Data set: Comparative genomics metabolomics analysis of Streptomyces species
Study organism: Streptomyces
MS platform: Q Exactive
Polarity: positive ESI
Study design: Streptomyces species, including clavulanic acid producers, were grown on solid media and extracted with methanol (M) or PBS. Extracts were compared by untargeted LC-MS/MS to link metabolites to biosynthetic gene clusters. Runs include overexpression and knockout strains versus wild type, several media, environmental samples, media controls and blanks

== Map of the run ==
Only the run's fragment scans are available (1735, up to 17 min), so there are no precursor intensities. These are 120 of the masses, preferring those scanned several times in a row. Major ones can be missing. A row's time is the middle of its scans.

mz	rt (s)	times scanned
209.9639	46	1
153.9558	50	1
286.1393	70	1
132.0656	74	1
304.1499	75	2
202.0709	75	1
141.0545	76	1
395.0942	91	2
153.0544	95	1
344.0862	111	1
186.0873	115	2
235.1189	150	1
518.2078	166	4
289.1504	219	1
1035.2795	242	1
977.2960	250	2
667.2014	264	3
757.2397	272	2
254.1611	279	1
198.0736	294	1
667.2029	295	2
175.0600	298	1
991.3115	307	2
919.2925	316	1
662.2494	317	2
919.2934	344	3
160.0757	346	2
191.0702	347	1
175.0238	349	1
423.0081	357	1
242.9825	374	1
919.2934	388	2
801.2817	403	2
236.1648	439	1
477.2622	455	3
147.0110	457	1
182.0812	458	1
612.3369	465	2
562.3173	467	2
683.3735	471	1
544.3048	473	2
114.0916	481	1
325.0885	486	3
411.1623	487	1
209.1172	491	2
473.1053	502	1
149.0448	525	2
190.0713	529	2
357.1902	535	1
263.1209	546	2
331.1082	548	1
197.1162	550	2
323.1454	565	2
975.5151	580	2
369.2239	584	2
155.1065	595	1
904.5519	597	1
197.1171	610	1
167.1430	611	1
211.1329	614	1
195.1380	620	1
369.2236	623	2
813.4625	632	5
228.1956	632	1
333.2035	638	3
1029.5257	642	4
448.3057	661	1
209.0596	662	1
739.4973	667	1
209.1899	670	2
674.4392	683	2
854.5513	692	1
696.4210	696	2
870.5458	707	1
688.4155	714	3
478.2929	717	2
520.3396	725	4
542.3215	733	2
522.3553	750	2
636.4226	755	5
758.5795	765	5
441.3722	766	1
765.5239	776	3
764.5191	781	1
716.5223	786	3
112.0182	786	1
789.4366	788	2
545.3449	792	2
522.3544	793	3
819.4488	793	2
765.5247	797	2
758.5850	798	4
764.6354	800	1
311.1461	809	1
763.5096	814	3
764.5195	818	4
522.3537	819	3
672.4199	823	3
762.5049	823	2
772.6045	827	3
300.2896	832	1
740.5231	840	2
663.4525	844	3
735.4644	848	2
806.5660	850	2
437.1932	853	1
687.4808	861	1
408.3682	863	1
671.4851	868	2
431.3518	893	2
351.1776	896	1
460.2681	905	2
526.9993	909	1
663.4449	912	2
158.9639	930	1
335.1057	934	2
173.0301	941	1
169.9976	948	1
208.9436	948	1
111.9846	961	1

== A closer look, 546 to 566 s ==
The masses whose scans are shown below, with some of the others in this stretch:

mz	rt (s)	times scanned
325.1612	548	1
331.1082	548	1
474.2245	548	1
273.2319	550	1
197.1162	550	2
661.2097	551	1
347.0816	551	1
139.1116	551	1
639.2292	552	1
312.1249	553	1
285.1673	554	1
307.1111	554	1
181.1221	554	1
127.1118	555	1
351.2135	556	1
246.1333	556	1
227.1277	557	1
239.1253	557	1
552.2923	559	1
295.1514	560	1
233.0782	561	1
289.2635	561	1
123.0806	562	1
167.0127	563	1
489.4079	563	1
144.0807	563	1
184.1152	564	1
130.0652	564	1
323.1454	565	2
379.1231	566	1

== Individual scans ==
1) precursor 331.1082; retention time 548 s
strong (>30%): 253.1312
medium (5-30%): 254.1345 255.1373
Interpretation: [M+Na]+ of C15H20N2O3S, probably benzylpenilloic acid, CC1(C)SC(CNC(=O)Cc2ccccc2)NC1C(=O)O. Class: Carboxylic acids and derivatives. Another ion of the same compound would help confirm this.
Assigned peaks: 253.1312 C14H18N2NaO+ loss of CH2O2S

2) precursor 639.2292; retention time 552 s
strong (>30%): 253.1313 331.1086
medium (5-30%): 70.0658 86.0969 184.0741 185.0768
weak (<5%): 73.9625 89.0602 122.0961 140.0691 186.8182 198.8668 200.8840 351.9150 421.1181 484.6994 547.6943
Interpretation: Appears at about the same time as scan 1, and together they fit one molecule, C15H20N2O3S, as [M+Na]+ there and [2M+Na]+ here. Tentatively benzylpenilloic acid, CC1(C)SC(CNC(=O)Cc2ccccc2)NC1C(=O)O (C15H20N2O3S, [2M+Na]+). Another ion of the same compound would help confirm this.
Assigned peaks: 70.0658 C4H8N+ | 86.0969 C5H12N+ | 122.0961 C8H12N+ | 140.0691 C5H11NNaO2+

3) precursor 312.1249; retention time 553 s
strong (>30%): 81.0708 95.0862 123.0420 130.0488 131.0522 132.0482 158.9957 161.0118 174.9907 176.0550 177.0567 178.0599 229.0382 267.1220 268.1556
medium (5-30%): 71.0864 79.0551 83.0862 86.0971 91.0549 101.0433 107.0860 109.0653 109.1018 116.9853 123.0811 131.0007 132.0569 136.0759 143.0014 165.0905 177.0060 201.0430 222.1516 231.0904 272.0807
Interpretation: Fragments with one fitting formula: 136.0759 C8H10NO+, 123.0811 C8H11O+, 109.1018 C8H13+, 109.0653 C7H9O+, 107.0860 C8H11+, 95.0862 C7H11+, 91.0549 C7H7+, 86.0971 C5H12N+, 83.0862 C6H11+. Possible markers: 136.0759 (tyrosine immonium), 91.0549 (benzyl or tropylium). No confident formula. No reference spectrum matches.

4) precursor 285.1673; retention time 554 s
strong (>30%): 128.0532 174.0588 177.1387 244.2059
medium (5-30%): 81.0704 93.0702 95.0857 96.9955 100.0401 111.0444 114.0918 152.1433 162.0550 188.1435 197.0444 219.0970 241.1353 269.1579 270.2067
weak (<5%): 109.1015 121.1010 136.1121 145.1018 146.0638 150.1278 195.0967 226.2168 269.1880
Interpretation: Fragments with one fitting formula: 114.0918 C6H12NO+, 95.0857 C7H11+, 93.0702 C7H9+, 81.0704 C6H9+. No confident formula. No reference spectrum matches.

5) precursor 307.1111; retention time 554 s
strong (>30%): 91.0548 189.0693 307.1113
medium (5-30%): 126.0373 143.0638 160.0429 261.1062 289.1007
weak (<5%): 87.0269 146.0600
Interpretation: Tentative composition C15H19N2O3S+.
Chance of each structure for C15H18N2O3S [M+H]+: CC1(C)SC(CNC(=O)Cc2ccccc2)=NC1C(=O)O (in silico) 0.13 | something else 0.87
Assigned peaks: 87.0269 C4H7S+ | 91.0548 C7H7+ | 126.0373 C6H8NS+ | 143.0638 C6H11N2S+ | 146.0600 C9H8NO+ | 160.0429 C6H10NO2S+ | 189.0693 C7H13N2O2S+ | 261.1062 C14H17N2OS+ loss of CH2O2 | 289.1007 C15H17N2O2S+ loss of H2O | 307.1113 precursor

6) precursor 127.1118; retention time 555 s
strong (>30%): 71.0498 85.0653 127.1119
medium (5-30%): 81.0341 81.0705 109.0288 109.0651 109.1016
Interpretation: Likely formula C8H14O ([M+H]+, ion C8H15O+).
Chance of each structure for C8H14O [M+H]+: Oct-1-en-3-one, C=CC(=O)CCCCC 0.08 | 6-Methyl-2-hepten-4-one, CC=CC(=O)CC(C)C 0.06 | 2-Octen-4-one, CC=CC(=O)CCCC 0.03 | something else 0.83
Assigned peaks: 71.0498 C4H7O+ loss of C4H8 | 81.0705 C6H9+ loss of C2H6O | 85.0653 C5H9O+ loss of C3H6 | 109.1016 C8H13+ loss of H2O | 127.1119 precursor

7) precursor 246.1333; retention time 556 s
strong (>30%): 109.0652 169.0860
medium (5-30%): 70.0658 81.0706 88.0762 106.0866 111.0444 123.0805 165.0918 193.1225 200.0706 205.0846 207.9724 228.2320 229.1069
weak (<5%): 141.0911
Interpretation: Likely formula C11H16O5 ([M+NH4]+, ion C11H20NO5+).
Assigned peaks: 81.0706 C6H9+ | 109.0652 C7H9O+ | 111.0444 C6H7O2+ | 123.0805 C8H11O+ | 141.0911 C8H13O2+ | 165.0918 C10H13O2+ | 169.0860 C9H13O3+ loss of C2H7NO2 | 229.1069 C11H17O5+ loss of NH3

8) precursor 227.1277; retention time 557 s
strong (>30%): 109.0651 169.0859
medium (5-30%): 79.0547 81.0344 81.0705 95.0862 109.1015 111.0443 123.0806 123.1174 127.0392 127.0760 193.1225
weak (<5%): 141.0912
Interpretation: Likely formula C12H18O4 ([M+H]+, ion C12H19O4+).
Assigned peaks: 79.0547 C6H7+ | 81.0344 C5H5O+ | 81.0705 C6H9+ | 95.0862 C7H11+ | 109.0651 C7H9O+ | 109.1015 C8H13+ | 111.0443 C6H7O2+ | 123.0806 C8H11O+ | 123.1174 C9H15+ | 127.0392 C6H7O3+ | 127.0760 C7H11O2+ | 141.0912 C8H13O2+ loss of C4H6O2 | 169.0859 C9H13O3+ loss of C3H6O

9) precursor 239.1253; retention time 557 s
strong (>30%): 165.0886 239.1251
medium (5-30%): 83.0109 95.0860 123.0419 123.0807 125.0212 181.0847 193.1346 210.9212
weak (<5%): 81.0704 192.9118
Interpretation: Likely formula C11H20O4 ([M+Na]+, ion C11H20NaO4+). A better scan would help confirm this.
Assigned peaks: 81.0704 C6H9+ | 83.0109 C2H4NaO2+ | 95.0860 C7H11+ | 123.0419 C5H8NaO2+ | 123.0807 C8H11O+ | 125.0212 C4H6NaO3+ | 165.0886 C8H14NaO2+ loss of C3H6O2 | 181.0847 C8H14NaO3+ loss of C3H6O | 239.1251 precursor

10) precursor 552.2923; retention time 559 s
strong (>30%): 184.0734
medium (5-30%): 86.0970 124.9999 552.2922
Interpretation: Fragments with one fitting formula: 86.0970 C5H12N+. Candidate ion formulas, none certain: C25H47NO10P+ 0.20; C30H43NNaO7+ 0.15. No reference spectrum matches.

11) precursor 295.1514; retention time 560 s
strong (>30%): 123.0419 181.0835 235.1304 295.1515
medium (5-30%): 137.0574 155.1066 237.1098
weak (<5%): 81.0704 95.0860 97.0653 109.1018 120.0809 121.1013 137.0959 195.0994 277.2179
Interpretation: Likely formula C14H24O5 ([M+Na]+, ion C14H24NaO5+).
Assigned peaks: 81.0704 C6H9+ | 95.0860 C7H11+ | 97.0653 C6H9O+ | 109.1018 C8H13+ | 121.1013 C9H13+ | 123.0419 C5H8NaO2+ | 137.0574 C6H10NaO2+ | 137.0959 C9H13O+ | 155.1066 C9H15O2+ | 181.0835 C8H14NaO3+ | 195.0994 C9H16NaO3+ | 235.1304 C12H20NaO3+ loss of C2H4O2 | 237.1098 C11H18NaO4+ loss of C3H6O | 295.1515 precursor

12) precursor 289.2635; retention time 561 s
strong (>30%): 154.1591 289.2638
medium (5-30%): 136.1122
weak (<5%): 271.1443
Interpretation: Composition C19H33N2+; not identified further.
Assigned peaks: 136.1122 C9H14N+ | 154.1591 C10H20N+ | 289.2638 precursor

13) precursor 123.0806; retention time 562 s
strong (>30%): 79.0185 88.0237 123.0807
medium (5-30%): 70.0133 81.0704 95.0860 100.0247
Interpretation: Likely formula C8H10O ([M+H]+, ion C8H11O+).
Assigned peaks: 79.0185 C5H3O+ loss of C3H8 | 81.0704 C6H9+ loss of C2H2O | 95.0860 C7H11+ loss of CO | 123.0807 precursor

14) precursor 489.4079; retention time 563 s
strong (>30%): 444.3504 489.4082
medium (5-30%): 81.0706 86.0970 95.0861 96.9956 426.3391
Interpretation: Fragments with one fitting formula: 95.0861 C7H11+, 86.0970 C5H12N+, 81.0706 C6H9+. No confident formula. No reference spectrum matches.

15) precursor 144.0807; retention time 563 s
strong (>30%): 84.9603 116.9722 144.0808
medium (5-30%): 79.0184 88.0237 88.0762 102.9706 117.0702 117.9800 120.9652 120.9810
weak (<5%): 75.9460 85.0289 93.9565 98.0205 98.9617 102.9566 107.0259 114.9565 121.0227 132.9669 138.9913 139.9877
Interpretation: Tentative composition C10H10N+. Some main peaks are unassigned, so the spectrum may be mixed.

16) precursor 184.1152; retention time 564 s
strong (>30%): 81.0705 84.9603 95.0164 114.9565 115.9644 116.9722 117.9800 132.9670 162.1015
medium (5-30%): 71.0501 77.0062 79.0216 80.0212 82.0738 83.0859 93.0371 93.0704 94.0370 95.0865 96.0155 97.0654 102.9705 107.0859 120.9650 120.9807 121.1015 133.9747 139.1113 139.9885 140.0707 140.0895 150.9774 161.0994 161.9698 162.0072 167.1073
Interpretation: Fragments with one fitting formula: 121.1015 C9H13+, 107.0859 C8H11+, 93.0704 C7H9+, 83.0859 C6H11+, 81.0705 C6H9+. No confident formula. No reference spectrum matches.

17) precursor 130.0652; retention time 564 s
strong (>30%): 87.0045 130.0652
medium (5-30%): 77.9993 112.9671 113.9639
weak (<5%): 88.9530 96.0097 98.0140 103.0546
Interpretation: Tentative composition C9H8N+. Possibly formed in the source.

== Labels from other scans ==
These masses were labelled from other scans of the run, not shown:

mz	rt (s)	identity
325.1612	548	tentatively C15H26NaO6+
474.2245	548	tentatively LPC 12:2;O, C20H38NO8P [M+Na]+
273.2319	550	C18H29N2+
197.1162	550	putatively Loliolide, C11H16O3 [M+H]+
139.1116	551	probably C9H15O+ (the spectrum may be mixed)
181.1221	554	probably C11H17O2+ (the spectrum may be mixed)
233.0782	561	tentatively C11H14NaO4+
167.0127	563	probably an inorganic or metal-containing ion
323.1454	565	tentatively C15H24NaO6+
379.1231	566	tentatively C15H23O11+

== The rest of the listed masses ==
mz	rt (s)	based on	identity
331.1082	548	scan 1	likely benzylpenilloic acid, C15H20N2O3S [M+Na]+
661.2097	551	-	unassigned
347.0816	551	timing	probably [M+K]+ of the molecule that gives 331.1082 (likely benzylpenilloic acid)
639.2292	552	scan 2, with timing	probably [2M+Na]+ of the molecule that gives 331.1082 (likely benzylpenilloic acid)
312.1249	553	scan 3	unassigned
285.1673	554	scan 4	unassigned
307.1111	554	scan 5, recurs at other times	tentatively C15H19N2O3S+ (perhaps background, or a peak's tail)
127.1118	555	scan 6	probably C8H14O [M+H]+
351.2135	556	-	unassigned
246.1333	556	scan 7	probably C11H16O5 [M+NH4]+
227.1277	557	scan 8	probably C12H18O4 [M+H]+
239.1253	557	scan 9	probably C11H20O4 [M+Na]+
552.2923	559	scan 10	unassigned
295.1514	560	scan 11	probably C14H24O5 [M+Na]+
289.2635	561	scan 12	C19H33N2+
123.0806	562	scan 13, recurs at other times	probably C8H10O [M+H]+ (perhaps background, or a peak's tail)
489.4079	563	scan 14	unassigned
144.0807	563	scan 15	tentatively C10H10N+ (the spectrum may be mixed)
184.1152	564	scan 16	unassigned
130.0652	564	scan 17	tentatively C9H8N+

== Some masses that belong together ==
- At 548 s, 3 masses probably come from one molecule, likely benzylpenilloic acid (C15H20N2O3S): 331.1082 [M+Na]+, 347.0816 [M+K]+ and 639.2292 [2M+Na]+.